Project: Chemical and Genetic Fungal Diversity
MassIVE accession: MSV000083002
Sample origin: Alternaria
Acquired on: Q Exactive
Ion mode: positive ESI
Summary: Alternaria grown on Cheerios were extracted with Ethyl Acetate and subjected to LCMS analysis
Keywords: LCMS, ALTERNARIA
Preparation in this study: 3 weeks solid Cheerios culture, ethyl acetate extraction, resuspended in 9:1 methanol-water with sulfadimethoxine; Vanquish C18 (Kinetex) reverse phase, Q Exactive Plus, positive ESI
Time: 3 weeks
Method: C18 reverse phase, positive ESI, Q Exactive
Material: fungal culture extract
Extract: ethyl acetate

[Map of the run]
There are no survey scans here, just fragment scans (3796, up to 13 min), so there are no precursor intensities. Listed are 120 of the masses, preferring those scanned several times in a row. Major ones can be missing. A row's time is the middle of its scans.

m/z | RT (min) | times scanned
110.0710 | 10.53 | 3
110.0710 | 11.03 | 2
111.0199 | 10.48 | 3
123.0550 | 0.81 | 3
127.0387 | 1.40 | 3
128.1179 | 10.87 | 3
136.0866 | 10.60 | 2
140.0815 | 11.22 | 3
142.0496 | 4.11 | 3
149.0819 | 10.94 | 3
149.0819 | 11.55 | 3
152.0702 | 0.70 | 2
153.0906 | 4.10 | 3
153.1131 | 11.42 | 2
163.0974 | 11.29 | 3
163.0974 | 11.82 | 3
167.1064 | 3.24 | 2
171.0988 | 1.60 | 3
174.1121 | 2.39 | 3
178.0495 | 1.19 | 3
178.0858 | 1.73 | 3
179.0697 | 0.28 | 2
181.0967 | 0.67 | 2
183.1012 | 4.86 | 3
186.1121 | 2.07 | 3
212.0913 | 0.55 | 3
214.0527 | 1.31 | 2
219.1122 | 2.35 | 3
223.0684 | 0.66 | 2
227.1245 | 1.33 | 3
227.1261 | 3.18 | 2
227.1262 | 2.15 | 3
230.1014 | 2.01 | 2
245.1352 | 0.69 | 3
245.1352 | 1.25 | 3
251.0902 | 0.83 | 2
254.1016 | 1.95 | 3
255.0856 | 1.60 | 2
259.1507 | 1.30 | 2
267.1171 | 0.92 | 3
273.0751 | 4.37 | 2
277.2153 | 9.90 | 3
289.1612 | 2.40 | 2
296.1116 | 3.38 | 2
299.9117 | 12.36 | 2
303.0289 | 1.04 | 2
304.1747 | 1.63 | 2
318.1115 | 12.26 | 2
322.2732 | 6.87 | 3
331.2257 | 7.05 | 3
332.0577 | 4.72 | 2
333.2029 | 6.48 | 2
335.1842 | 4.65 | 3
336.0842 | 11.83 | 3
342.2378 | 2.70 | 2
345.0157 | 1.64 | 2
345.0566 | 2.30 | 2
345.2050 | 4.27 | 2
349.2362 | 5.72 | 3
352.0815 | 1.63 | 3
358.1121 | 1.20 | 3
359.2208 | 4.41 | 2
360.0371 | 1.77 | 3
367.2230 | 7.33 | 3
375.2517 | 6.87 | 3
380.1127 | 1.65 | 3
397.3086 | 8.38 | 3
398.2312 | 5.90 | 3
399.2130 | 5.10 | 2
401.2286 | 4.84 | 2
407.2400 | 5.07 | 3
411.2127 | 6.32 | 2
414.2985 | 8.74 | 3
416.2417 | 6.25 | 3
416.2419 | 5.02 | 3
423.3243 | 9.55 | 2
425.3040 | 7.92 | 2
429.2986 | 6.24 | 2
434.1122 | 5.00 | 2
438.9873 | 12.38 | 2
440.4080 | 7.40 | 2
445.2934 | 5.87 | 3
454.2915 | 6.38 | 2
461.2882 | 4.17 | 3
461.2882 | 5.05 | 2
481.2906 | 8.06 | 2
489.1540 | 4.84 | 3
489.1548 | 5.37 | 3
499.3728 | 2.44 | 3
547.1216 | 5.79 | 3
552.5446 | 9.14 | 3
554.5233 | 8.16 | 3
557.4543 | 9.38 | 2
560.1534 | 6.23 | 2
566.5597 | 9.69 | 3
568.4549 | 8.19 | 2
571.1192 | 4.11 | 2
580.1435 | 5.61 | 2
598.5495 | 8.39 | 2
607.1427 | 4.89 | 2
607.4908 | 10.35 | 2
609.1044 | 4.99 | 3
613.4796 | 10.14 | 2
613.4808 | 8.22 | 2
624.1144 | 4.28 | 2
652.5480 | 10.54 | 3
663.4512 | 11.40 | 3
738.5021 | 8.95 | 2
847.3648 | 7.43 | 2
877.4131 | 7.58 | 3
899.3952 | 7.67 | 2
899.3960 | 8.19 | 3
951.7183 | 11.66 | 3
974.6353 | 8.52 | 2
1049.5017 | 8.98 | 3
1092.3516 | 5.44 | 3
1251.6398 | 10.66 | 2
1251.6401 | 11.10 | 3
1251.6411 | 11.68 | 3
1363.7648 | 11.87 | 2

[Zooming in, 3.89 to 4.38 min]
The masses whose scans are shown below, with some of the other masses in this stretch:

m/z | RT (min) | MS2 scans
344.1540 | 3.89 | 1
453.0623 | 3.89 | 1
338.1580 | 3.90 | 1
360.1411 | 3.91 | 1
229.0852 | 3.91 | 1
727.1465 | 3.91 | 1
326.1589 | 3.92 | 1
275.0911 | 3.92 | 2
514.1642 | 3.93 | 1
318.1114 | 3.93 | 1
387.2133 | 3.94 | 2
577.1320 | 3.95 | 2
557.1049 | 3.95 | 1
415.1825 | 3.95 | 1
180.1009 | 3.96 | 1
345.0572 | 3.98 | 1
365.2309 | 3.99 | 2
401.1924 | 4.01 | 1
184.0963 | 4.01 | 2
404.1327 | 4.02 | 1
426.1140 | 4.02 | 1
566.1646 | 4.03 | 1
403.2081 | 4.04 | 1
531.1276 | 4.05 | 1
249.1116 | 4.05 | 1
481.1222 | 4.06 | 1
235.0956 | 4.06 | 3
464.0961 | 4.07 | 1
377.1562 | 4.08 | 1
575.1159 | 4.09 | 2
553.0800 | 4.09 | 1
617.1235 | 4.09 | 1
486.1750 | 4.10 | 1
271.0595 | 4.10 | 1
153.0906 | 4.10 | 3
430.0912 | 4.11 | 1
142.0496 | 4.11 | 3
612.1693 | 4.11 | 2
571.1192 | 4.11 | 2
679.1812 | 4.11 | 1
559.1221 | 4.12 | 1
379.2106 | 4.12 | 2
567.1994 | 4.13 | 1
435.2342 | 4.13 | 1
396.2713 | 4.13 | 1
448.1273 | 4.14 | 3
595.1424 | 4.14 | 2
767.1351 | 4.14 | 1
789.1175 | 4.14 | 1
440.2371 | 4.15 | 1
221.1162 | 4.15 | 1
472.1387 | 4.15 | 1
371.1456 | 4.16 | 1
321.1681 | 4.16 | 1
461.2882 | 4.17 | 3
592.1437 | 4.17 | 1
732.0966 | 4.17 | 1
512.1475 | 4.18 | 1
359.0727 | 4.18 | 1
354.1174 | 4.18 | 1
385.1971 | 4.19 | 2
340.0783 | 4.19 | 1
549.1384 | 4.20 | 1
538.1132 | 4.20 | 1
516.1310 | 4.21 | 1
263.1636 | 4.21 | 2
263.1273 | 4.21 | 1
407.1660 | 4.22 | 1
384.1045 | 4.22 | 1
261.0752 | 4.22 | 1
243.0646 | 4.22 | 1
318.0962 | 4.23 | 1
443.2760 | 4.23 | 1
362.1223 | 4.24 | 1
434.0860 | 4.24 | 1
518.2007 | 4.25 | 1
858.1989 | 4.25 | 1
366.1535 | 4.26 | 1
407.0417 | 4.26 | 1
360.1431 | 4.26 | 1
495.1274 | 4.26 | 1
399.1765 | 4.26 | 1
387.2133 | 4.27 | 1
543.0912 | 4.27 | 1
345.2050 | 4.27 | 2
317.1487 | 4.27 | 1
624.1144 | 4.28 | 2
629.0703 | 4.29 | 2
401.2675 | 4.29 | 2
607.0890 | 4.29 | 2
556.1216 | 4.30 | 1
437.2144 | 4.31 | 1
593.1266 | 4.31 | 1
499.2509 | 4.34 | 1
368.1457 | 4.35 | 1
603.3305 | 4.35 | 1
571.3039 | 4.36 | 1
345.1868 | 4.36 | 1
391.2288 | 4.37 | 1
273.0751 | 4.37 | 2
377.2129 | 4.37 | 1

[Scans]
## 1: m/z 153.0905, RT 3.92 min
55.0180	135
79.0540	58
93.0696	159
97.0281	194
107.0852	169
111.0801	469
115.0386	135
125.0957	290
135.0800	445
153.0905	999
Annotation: Ion formula C9H13O2+; adduct and structure open.
Peaks:
153.0905 = C9H13O2+ (precursor)
135.0800 = C9H11O+
125.0957 = C8H13O+
111.0801 = C7H11O+
107.0852 = C8H11+
97.0281 = C5H5O2+
93.0696 = C7H9+
79.0540 = C6H7+
55.0180 = C3H3O+

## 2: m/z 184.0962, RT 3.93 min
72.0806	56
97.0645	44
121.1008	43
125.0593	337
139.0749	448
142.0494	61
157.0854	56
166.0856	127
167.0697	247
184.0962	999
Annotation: Ion C9H14NO3+, likely [M+H]+ of C9H13NO3; structure open.
Peaks:
184.0962 = C9H14NO3+ (precursor)
167.0697 = C9H11O3+
166.0856 = C9H12NO2+
157.0854 = C8H13O3+
142.0494 = C6H8NO3+
139.0749 = C8H11O2+
125.0593 = C7H9O2+
97.0645 = C6H9O+
72.0806 = C4H10N+
Structure candidates for C9H13NO3 [M+H]+, most likely first:
3-Aipta, CC(=O)C1=C(O)C(C(C)C)NC1=O 0.15
other 0.85

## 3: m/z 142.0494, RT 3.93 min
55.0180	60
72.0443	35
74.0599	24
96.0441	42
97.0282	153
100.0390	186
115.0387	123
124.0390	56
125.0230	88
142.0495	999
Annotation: Ion C6H8NO3+, likely [M+H]+ of C6H7NO3; structure open.
Peaks:
142.0495 = C6H8NO3+ (precursor)
125.0230 = C6H5O3+
124.0390 = C6H6NO2+
115.0387 = C5H7O3+
100.0390 = C4H6NO2+
97.0282 = C5H5O2+
96.0441 = C5H6NO+
72.0443 = C3H6NO+
55.0180 = C3H3O+
Structure candidates for C6H7NO3 [M+H]+, most likely first:
azepane-2,4,5-trione, O=C1CC(=O)C(=O)CCN1 0.06
4-acetyl-3-hydroxy-1,2-dihydropyrrol-5-one, CC(=O)C1=C(O)CNC1=O 0.04
4-hydroxy-6-oxo-2,3-dihydro-1H-pyridine-5-carbaldehyde, O=CC1=C(O)CCNC1=O 0.03
3-acetyl-4-hydroxy-1,2-dihydropyrrol-5-one, CC(=O)C1=C(O)C(=O)NC1 0.03
other 0.84

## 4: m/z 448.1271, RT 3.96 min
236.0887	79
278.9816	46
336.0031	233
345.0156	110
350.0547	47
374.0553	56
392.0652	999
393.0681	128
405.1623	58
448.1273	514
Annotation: Likely metal adduct ion.

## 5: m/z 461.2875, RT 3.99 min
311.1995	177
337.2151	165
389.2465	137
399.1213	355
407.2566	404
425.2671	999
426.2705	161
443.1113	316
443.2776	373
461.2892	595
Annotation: Ion C27H41O6+, likely [M+H]+ of C27H40O6; structure open. Class: Steroids and steroid derivatives.
Peaks:
461.2892 = C27H41O6+ (precursor)
443.2776 = C27H39O5+
425.2671 = C27H37O4+
407.2566 = C27H35O3+
389.2465 = C27H33O2+
311.1995 = C21H27O2+

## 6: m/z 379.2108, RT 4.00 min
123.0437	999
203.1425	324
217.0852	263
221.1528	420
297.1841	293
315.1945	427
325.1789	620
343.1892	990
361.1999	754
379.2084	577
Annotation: C21H31O6+ fits the precursor's mass; [M+H]+ of C21H30O6. Structure not assigned.
Peaks:
379.2084 = C21H31O6+ (precursor)
361.1999 = C21H29O5+
343.1892 = C21H27O4+
325.1789 = C21H25O3+
315.1945 = C20H27O3+
297.1841 = C20H25O2+
221.1528 = C14H21O2+
217.0852 = C13H13O3+
203.1425 = C14H19O+
123.0437 = C7H7O2+

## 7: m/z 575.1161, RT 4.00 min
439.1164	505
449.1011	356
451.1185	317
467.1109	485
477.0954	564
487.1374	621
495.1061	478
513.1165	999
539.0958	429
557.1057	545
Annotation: Ion C30H23O12+, likely [M+H]+ of C30H22O12; structure open.
Peaks:
557.1057 = C30H21O11+
539.0958 = C30H19O10+
513.1165 = C29H21O9+
495.1061 = C29H19O8+
487.1374 = C28H23O8+
477.0954 = C29H17O7+
467.1109 = C28H19O7+
449.1011 = C28H17O6+
439.1164 = C27H19O6+

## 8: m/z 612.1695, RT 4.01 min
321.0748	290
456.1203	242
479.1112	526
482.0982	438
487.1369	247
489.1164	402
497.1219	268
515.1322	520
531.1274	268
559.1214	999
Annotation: Ion formula probably C30H30NO13+.
Peaks:
559.1214 = C30H23O11+
531.1274 = C29H23O10+
515.1322 = C29H23O9+
497.1219 = C29H21O8+
489.1164 = C27H21O9+
487.1369 = C28H23O8+
482.0982 = C28H18O8+•
479.1112 = C29H19O7+
456.1203 = C27H20O7+•
321.0748 = C19H13O5+

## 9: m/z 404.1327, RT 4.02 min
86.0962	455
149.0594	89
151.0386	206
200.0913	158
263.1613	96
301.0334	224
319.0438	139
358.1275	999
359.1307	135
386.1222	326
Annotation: Ion C20H22NO8+, likely [M+H]+ of C20H21NO8; structure open.
Peaks:
386.1222 = C20H20NO7+
358.1275 = C19H20NO6+
319.0438 = C15H11O8+
301.0334 = C15H9O7+
200.0913 = C9H14NO4+
151.0386 = C8H7O3+
149.0594 = C9H9O2+
86.0962 = C5H12N+

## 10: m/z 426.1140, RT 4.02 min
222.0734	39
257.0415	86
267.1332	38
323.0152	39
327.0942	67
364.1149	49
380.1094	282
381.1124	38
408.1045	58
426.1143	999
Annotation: Appears at about the same time as scan 9, and the two masses fit one molecule, C20H21NO8, as [M+H]+ there and [M+Na]+ here. The ion is then C20H21NNaO8+.
Peaks:
426.1143 = C20H21NNaO8+ (precursor)
408.1045 = C20H19NNaO7+
380.1094 = C19H19NNaO6+
364.1149 = C19H19NNaO5+
327.0942 = C14H17NO8+•
323.0152 = C15H8NaO7+
257.0415 = C12H10NaO5+
222.0734 = C9H13NNaO4+

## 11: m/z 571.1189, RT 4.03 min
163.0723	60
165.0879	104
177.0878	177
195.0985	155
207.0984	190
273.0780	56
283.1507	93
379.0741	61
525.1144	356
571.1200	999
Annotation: Ion C29H24NaO11+, likely [M+Na]+ of C29H24O11; structure open. This ion alone may not settle the call.
Peaks:
571.1200 = C29H24NaO11+ (precursor)
525.1144 = C28H22NaO9+
177.0878 = C9H14NaO2+
163.0723 = C8H12NaO2+

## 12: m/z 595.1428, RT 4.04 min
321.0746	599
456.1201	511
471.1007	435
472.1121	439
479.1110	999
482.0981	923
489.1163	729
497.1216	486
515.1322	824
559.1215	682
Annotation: Ion formula C30H27O13+; adduct and structure open.
Peaks:
559.1215 = C30H23O11+
515.1322 = C29H23O9+
497.1216 = C29H21O8+
489.1163 = C27H21O9+
482.0981 = C28H18O8+•
479.1110 = C29H19O7+
456.1201 = C27H20O7+•
321.0746 = C19H13O5+

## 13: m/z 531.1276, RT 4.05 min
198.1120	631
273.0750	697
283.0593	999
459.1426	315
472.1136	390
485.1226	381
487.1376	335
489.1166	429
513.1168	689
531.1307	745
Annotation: Precursor loses H2O to 513.1168, C2H2O to 489.1166, CO2 to 487.1376, CH2O2 to 485.1226. Tentative formulas, best first: C30H19N4O6+, score 0.26; C26H25N2NaO7P+, score 0.22. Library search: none.

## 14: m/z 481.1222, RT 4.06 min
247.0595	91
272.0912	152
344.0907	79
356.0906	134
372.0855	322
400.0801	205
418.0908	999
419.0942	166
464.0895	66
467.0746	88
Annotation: Ion formula probably C24H21N2O9+. This ion alone may not settle the call.
Peaks:
418.0908 = C23H16NO7+
400.0801 = C23H14NO6+
372.0855 = C22H14NO5+
356.0906 = C22H14NO4+
344.0907 = C21H14NO4+
272.0912 = C15H14NO4+
247.0595 = C13H11O5+

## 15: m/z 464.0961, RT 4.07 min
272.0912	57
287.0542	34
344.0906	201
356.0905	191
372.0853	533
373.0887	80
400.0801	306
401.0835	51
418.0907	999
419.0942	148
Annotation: Ion C24H18NO9+, likely [M+H]+ of C24H17NO9; structure open.
Peaks:
418.0907 = C23H16NO7+
400.0801 = C23H14NO6+
372.0853 = C22H14NO5+
356.0905 = C22H14NO4+
344.0906 = C21H14NO4+

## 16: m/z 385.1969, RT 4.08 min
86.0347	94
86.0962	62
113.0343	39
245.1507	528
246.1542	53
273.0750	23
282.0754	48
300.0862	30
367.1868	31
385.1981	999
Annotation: Tentative formulas, best first: C19H25N6O3+, score 0.77. The first would be C19H24N6O3 as [M+H]+. Assuming C19H25N6O3+: assigned product ions: 367.1868 C19H23N6O2+, 245.1507 C12H17N6+, 113.0343 C4H5N2O2+, 86.0962 C5H12N+. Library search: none.

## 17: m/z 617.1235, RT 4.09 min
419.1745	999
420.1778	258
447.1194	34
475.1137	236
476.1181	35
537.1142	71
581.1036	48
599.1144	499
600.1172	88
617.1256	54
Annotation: Ion formula C30H26NaO13+; adduct and structure open. This ion alone may not settle the call. Much of the strong signal is not assigned to this ion.

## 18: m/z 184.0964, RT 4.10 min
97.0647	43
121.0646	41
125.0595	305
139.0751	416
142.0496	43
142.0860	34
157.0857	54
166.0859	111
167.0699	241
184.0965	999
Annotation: Ion C9H14NO3+, likely [M+H]+ of C9H13NO3; structure open.
Peaks:
184.0965 = C9H14NO3+ (precursor)
167.0699 = C9H11O3+
166.0859 = C9H12NO2+
157.0857 = C8H13O3+
142.0860 = C7H12NO2+
142.0496 = C6H8NO3+
139.0751 = C8H11O2+
125.0595 = C7H9O2+
121.0646 = C8H9O+
97.0647 = C6H9O+
Structure candidates for C9H13NO3 [M+H]+, most likely first:
3-Aipta, CC(=O)C1=C(O)C(C(C)C)NC1=O 0.15
other 0.85

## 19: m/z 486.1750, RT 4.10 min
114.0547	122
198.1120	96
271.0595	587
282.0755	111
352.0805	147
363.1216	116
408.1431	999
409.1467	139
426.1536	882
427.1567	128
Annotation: Precursor loses C2H4O2 to 426.1536. Small ions: 114.0547 C5H8NO2+. Tentative formulas, best first: C26H32NO4S2+, score 0.38. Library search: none.

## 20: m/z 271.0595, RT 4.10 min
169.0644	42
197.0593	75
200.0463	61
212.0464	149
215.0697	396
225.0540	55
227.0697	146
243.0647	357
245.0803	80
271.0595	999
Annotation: Ion formula C15H11O5+; adduct and structure open.
Peaks:
271.0595 = C15H11O5+ (precursor)
243.0647 = C14H11O4+
227.0697 = C14H11O3+
225.0540 = C14H9O3+
215.0697 = C13H11O3+
212.0464 = C13H8O3+•
200.0463 = C12H8O3+•
197.0593 = C13H9O2+
169.0644 = C12H9O+

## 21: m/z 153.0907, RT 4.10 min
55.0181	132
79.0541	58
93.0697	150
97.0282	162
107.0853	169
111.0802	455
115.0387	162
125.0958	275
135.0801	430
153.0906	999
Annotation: Ion formula C9H13O2+; adduct and structure open.
Peaks:
153.0906 = C9H13O2+ (precursor)
135.0801 = C9H11O+
125.0958 = C8H13O+
111.0802 = C7H11O+
107.0853 = C8H11+
97.0282 = C5H5O2+
93.0697 = C7H9+
79.0541 = C6H7+
55.0181 = C3H3O+

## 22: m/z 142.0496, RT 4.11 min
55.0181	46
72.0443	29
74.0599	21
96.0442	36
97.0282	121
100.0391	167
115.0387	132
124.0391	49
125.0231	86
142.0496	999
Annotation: Ion C6H8NO3+, likely [M+H]+ of C6H7NO3; structure open.
Peaks:
142.0496 = C6H8NO3+ (precursor)
125.0231 = C6H5O3+
124.0391 = C6H6NO2+
115.0387 = C5H7O3+
100.0391 = C4H6NO2+
97.0282 = C5H5O2+
96.0442 = C5H6NO+
72.0443 = C3H6NO+
55.0181 = C3H3O+
Structure candidates for C6H7NO3 [M+H]+, most likely first:
azepane-2,4,5-trione, O=C1CC(=O)C(=O)CCN1 0.06
4-acetyl-3-hydroxy-1,2-dihydropyrrol-5-one, CC(=O)C1=C(O)CNC1=O 0.04
4-hydroxy-6-oxo-2,3-dihydro-1H-pyridine-5-carbaldehyde, O=CC1=C(O)CCNC1=O 0.03
3-acetyl-4-hydroxy-1,2-dihydropyrrol-5-one, CC(=O)C1=C(O)C(=O)NC1 0.03
other 0.84

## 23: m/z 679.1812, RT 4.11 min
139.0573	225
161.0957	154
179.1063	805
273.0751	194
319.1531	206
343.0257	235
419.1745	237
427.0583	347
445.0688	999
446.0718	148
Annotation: No formula scored well. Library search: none.

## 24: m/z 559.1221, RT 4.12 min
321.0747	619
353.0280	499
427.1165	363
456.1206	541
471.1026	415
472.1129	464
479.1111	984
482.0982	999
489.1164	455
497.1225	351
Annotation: Ion formula probably C30H23O11+. This ion alone may not settle the call.
Peaks:
497.1225 = C29H21O8+
489.1164 = C27H21O9+
482.0982 = C28H18O8+•
479.1111 = C29H19O7+
472.1129 = C27H20O8+•
456.1206 = C27H20O7+•
427.1165 = C26H19O6+
321.0747 = C19H13O5+

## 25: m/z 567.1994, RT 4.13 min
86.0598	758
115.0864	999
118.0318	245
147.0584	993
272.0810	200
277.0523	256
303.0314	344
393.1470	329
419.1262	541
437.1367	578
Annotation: Ion formula probably C26H35N2O10S+.
Peaks:
437.1367 = C20H25N2O7S+
419.1262 = C20H23N2O6S+
393.1470 = C19H25N2O5S+
303.0314 = C15H11O5S+
277.0523 = C14H13O4S+
272.0810 = C11H16N2O4S+•
147.0584 = C5H11N2OS+
118.0318 = C4H8NOS+
115.0864 = C5H11N2O+
86.0598 = C4H8NO+

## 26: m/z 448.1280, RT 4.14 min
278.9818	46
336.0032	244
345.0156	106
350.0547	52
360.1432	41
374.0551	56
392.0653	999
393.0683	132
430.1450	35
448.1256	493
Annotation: Precursor loses C4H8 to 392.0653. Tentative formulas, best first: C18H28NO8P2+, score 0.23. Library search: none.

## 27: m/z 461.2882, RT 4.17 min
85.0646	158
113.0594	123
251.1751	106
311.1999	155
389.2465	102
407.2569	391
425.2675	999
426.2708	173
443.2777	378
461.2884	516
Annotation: Ion C27H41O6+, likely [M+H]+ of C27H40O6; structure open. Class: Steroids and steroid derivatives.
Peaks:
461.2884 = C27H41O6+ (precursor)
443.2777 = C27H39O5+
425.2675 = C27H37O4+
407.2569 = C27H35O3+
389.2465 = C27H33O2+
311.1999 = C21H27O2+
113.0594 = C6H9O2+
85.0646 = C5H9O+

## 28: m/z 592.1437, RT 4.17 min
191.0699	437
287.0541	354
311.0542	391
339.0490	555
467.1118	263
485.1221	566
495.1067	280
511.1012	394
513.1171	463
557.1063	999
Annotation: Comes out with scan 7, and the two masses fit one molecule, C30H22O12, as [M+H]+ there and [M+NH4]+ here. That would make the ion C30H26NO12+.
Peaks:
557.1063 = C30H21O11+
513.1171 = C29H21O9+
511.1012 = C29H19O9+
495.1067 = C29H19O8+
485.1221 = C28H21O8+
467.1118 = C28H19O7+
339.0490 = C18H11O7+
311.0542 = C17H11O6+
287.0541 = C15H11O6+
191.0699 = C11H11O3+

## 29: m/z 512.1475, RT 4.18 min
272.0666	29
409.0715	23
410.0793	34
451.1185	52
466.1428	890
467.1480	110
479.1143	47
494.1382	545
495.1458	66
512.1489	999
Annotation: Precursor loses H2O to 494.1382, CH2O2 to 466.1428. Tentative formulas, best first: C25H26N3O7S+, score 0.19. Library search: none.

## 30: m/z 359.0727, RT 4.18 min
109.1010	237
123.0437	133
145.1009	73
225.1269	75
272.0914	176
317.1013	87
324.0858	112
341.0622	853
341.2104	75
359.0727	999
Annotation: Ion C16H16NaO8+, likely [M+Na]+ of C16H16O8; structure open.
Peaks:
359.0727 = C16H16NaO8+ (precursor)
341.0622 = C16H14NaO7+
145.1009 = C11H13+
123.0437 = C7H7O2+
109.1010 = C8H13+

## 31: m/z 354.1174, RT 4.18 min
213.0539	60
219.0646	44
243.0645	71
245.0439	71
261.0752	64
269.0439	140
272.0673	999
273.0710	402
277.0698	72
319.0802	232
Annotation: Appears at about the same time as scan 30, and together they fit one molecule, C16H16O8, as [M+Na]+ there and [M+NH4]+ here. The ion is then C16H20NO8+.
Peaks:
319.0802 = C16H15O7+
277.0698 = C14H13O6+
272.0673 = C15H12O5+•
269.0439 = C15H9O5+
261.0752 = C14H13O5+
245.0439 = C13H9O5+
243.0645 = C14H11O4+
219.0646 = C12H11O4+
213.0539 = C13H9O3+

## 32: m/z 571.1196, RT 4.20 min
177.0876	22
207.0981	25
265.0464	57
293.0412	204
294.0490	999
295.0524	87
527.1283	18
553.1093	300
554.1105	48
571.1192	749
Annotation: Ion formula probably C29H24NaO11+.
Peaks:
571.1192 = C29H24NaO11+ (precursor)
553.1093 = C29H22NaO10+
294.0490 = C15H11NaO5+•
293.0412 = C15H10NaO5+
265.0464 = C14H10NaO4+

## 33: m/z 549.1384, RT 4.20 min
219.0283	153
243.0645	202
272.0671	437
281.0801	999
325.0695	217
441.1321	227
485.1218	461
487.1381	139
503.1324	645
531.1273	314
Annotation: Ion C29H25O11+, likely [M+H]+ of C29H24O11; structure open.
Peaks:
531.1273 = C29H23O10+
503.1324 = C28H23O9+
487.1381 = C28H23O8+
485.1218 = C28H21O8+
441.1321 = C27H21O6+
325.0695 = C18H13O6+
281.0801 = C17H13O4+
272.0671 = C15H12O5+•
243.0645 = C14H11O4+
219.0283 = C11H7O5+

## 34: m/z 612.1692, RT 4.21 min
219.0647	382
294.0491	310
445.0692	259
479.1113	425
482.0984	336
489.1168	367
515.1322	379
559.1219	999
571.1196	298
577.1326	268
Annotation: Ion C30H30NO13+, likely [M+NH4]+ of C30H26O13; structure open.
Peaks:
577.1326 = C30H25O12+
559.1219 = C30H23O11+
515.1322 = C29H23O9+
489.1168 = C27H21O9+
482.0984 = C28H18O8+•
479.1113 = C29H19O7+
219.0647 = C12H11O4+

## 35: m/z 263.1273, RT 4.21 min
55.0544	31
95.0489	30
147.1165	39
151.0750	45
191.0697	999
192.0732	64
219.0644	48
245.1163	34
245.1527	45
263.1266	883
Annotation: Ion formula C15H19O4+; adduct and structure open.
Peaks:
263.1266 = C15H19O4+ (precursor)
219.0644 = C12H11O4+
191.0697 = C11H11O3+
151.0750 = C9H11O2+

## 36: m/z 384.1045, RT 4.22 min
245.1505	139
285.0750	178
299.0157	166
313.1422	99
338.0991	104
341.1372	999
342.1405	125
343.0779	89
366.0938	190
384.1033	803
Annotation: Ion formula C18H19NNaO7+; adduct and structure open. This ion alone may not settle the call.

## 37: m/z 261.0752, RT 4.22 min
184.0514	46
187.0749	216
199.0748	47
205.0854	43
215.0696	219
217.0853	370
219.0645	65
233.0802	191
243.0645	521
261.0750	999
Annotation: Ion formula C14H13O5+; adduct and structure open.
Peaks:
261.0750 = C14H13O5+ (precursor)
243.0645 = C14H11O4+
233.0802 = C13H13O4+
219.0645 = C12H11O4+
217.0853 = C13H13O3+
215.0696 = C13H11O3+
205.0854 = C12H13O3+
199.0748 = C13H11O2+
187.0749 = C12H11O2+

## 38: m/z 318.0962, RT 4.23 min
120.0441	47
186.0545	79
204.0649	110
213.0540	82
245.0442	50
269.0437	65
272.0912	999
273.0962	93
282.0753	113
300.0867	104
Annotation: Ion C16H16NO6+, likely [M+H]+ of C16H15NO6; structure open.
Peaks:
300.0867 = C16H14NO5+
282.0753 = C16H12NO4+
272.0912 = C15H14NO4+
269.0437 = C15H9O5+
245.0442 = C13H9O5+
213.0540 = C13H9O3+
204.0649 = C11H10NO3+
186.0545 = C11H8NO2+
120.0441 = C7H6NO+

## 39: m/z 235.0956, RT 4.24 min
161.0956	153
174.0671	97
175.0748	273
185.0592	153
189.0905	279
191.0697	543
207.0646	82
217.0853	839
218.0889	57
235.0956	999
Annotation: Ion C13H15O4+, likely [M+H]+ of C13H14O4; structure open.
Peaks:
235.0956 = C13H15O4+ (precursor)
217.0853 = C13H13O3+
207.0646 = C11H11O4+
191.0697 = C11H11O3+
189.0905 = C12H13O2+
185.0592 = C12H9O2+
175.0748 = C11H11O2+
174.0671 = C11H10O2+•
161.0956 = C11H13O+

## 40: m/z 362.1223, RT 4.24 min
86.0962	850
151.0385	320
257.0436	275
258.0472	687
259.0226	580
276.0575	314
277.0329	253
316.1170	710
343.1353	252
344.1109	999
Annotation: Ion C18H20NO7+, likely [M+H]+ of C18H19NO7; structure open.
Peaks:
344.1109 = C18H18NO6+
316.1170 = C17H18NO5+
277.0329 = C13H9O7+
259.0226 = C13H7O6+
257.0436 = C14H9O5+
151.0385 = C8H7O3+
86.0962 = C5H12N+

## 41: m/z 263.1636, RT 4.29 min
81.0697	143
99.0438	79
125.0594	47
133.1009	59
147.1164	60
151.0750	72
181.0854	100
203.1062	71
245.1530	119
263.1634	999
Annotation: Ion C16H23O3+, likely [M+H]+ of C16H22O3; structure open.
Peaks:
263.1634 = C16H23O3+ (precursor)
245.1530 = C16H21O2+
203.1062 = C13H15O2+
181.0854 = C10H13O3+
151.0750 = C9H11O2+
147.1164 = C11H15+
133.1009 = C10H13+
125.0594 = C7H9O2+
99.0438 = C5H7O2+
81.0697 = C6H9+

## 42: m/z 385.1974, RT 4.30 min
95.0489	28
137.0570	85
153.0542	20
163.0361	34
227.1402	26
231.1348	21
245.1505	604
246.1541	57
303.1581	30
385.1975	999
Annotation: Ion C21H30NaO5+, likely [M+Na]+ of C21H30O5; structure open.
Peaks:
385.1975 = C21H30NaO5+ (precursor)
303.1581 = C18H23O4+
245.1505 = C14H22NaO2+
227.1402 = C14H20NaO+
163.0361 = C7H8NaO3+
137.0570 = C6H10NaO2+
95.0489 = C6H7O+

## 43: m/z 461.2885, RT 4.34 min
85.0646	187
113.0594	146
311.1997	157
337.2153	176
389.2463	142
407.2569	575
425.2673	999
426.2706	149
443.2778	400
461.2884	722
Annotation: Ion C27H41O6+, likely [M+H]+ of C27H40O6; structure open. Class: Steroids and steroid derivatives.
Peaks:
461.2884 = C27H41O6+ (precursor)
443.2778 = C27H39O5+
425.2673 = C27H37O4+
407.2569 = C27H35O3+
389.2463 = C27H33O2+
311.1997 = C21H27O2+
113.0594 = C6H9O2+
85.0646 = C5H9O+

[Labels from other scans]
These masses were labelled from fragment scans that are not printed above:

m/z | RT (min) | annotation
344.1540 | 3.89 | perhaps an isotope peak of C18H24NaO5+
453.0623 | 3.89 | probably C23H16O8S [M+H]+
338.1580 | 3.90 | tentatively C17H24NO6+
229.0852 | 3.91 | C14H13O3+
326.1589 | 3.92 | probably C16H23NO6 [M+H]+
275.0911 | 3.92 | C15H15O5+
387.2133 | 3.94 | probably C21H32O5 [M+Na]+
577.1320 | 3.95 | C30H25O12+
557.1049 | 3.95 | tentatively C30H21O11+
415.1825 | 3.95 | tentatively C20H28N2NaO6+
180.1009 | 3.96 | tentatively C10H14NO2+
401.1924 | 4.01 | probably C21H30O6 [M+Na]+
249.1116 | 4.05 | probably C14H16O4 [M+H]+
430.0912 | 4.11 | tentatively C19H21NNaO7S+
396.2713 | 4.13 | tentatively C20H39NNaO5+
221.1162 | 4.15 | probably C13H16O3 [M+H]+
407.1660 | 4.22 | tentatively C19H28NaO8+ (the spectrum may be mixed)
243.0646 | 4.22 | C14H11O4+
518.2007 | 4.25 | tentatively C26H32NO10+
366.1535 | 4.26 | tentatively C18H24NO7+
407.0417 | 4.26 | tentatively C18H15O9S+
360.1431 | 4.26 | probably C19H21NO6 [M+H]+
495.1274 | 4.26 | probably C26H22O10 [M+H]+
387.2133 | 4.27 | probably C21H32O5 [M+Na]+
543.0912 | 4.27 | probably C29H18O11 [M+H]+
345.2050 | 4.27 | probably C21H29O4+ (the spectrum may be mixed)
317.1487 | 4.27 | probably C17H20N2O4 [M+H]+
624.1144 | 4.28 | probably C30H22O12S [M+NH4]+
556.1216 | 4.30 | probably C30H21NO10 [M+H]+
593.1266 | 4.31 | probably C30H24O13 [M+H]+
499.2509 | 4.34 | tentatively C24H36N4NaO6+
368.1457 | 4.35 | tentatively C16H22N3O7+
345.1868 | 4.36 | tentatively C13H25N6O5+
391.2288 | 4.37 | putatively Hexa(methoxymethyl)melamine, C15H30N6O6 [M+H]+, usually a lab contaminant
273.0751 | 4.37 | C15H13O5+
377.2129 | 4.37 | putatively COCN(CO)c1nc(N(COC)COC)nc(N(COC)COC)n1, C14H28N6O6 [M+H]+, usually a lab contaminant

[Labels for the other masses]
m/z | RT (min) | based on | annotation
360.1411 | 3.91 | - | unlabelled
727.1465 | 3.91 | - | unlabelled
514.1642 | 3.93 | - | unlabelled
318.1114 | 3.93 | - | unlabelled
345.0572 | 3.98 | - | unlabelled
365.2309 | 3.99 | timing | probably [M+H]+ of the molecule that gives 387.2133 (C21H32O5)
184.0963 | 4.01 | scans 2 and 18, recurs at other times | probably C9H13NO3 [M+H]+ (perhaps background, or a peak's tail)
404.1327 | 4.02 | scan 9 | probably C20H21NO8 [M+H]+
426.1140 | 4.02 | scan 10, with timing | probably [M+Na]+ of the molecule that gives 404.1327 (C20H21NO8)
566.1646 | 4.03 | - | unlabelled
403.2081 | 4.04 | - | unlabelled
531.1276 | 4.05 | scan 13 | unlabelled
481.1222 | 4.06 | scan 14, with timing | probably [M+NH4]+ of the molecule that gives 464.0961 (C24H17NO9)
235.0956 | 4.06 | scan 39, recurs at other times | probably C13H14O4 [M+H]+ (perhaps background, or a peak's tail)
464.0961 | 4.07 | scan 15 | probably C24H17NO9 [M+H]+
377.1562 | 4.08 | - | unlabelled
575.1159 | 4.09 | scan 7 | probably C30H22O12 [M+H]+
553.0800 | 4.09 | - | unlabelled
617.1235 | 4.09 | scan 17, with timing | probably [M+Na]+ of the molecule that gives 612.1693 (C30H26O13)
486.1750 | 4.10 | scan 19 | unlabelled
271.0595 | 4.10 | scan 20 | C15H11O5+
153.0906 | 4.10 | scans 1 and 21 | C9H13O2+
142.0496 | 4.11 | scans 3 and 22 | probably C6H7NO3 [M+H]+
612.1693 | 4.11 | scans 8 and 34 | probably C30H26O13 [M+NH4]+
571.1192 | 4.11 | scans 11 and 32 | probably C29H24O11 [M+Na]+
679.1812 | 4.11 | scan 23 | unlabelled
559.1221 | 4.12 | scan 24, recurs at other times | tentatively C30H23O11+ (perhaps background, or a peak's tail)
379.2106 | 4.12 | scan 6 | probably C21H30O6 [M+H]+
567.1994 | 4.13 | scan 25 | tentatively C26H35N2O10S+
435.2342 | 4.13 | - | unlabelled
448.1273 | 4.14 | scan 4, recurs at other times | probably a metal adduct ion (perhaps background, or a peak's tail)
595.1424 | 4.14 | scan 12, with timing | probably [M+H]+ of the molecule that gives 612.1693 (C30H26O13)
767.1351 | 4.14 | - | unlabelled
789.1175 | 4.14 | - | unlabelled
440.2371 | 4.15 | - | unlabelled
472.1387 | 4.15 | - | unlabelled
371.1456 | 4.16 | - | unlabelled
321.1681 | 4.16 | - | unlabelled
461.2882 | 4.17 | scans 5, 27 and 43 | probably C27H40O6 [M+H]+
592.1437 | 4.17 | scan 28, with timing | probably [M+NH4]+ of the molecule that gives 575.1159 (C30H22O12)
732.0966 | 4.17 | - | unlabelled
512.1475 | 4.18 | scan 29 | unlabelled
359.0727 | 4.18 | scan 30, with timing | probably [M+Na]+ of the molecule that gives 354.1174 (C16H16O8)
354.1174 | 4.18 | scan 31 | probably C16H16O8 [M+NH4]+
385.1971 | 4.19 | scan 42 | probably C21H30O5 [M+Na]+
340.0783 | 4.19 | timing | probably [M+Na]+ of the molecule that gives 318.0962 (C16H15NO6)
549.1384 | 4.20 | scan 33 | probably C29H24O11 [M+H]+
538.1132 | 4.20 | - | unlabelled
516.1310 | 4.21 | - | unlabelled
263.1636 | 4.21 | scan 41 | probably C16H22O3 [M+H]+
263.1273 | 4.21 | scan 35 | C15H19O4+
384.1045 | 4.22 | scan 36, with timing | probably [M+Na]+ of the molecule that gives 362.1223 (C18H19NO7)
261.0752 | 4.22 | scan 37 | C14H13O5+
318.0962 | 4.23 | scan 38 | probably C16H15NO6 [M+H]+
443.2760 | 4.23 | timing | probably [M+H-H2O]+ of the molecule that gives 461.2882 (C27H40O6)
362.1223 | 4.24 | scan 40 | probably C18H19NO7 [M+H]+
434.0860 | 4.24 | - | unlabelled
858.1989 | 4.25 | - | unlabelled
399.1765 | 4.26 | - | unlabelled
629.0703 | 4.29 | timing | probably [M+Na]+ of the molecule that gives 624.1144 (C30H22O12S)
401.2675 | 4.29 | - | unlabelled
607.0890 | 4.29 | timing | probably [M+H]+ of the molecule that gives 624.1144 (C30H22O12S)
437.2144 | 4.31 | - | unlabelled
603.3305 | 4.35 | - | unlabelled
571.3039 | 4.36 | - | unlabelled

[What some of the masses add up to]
- At 3.94 min, 2 masses probably come from one molecule, C21H32O5: 387.2133 [M+Na]+ and 365.2309 [M+H]+.
- At 4.02 min, 2 masses probably come from one molecule, C20H21NO8: 404.1327 [M+H]+ and 426.1140 [M+Na]+.
- At 4.07 min, 2 masses probably come from one molecule, C24H17NO9: 464.0961 [M+H]+ and 481.1222 [M+NH4]+.
- At 4.09 min, 2 masses probably come from one molecule, C30H22O12: 575.1159 [M+H]+ and 592.1437 [M+NH4]+.
- At 4.11 min, 3 masses probably come from one molecule, C30H26O13: 612.1693 [M+NH4]+, 595.1424 [M+H]+ and 617.1235 [M+Na]+.
- At 4.17 min, 2 masses probably come from one molecule, C27H40O6: 461.2882 [M+H]+ and 443.2760 [M+H-H2O]+.
- At 4.18 min, 2 masses probably come from one molecule, C16H16O8: 354.1174 [M+NH4]+ and 359.0727 [M+Na]+.
- At 4.23 min, 2 masses probably come from one molecule, C16H15NO6: 318.0962 [M+H]+ and 340.0783 [M+Na]+.
- At 4.24 min, 2 masses probably come from one molecule, C18H19NO7: 362.1223 [M+H]+ and 384.1045 [M+Na]+.
- At 4.28 min, 3 masses probably come from one molecule, C30H22O12S: 624.1144 [M+NH4]+, 607.0890 [M+H]+ and 629.0703 [M+Na]+.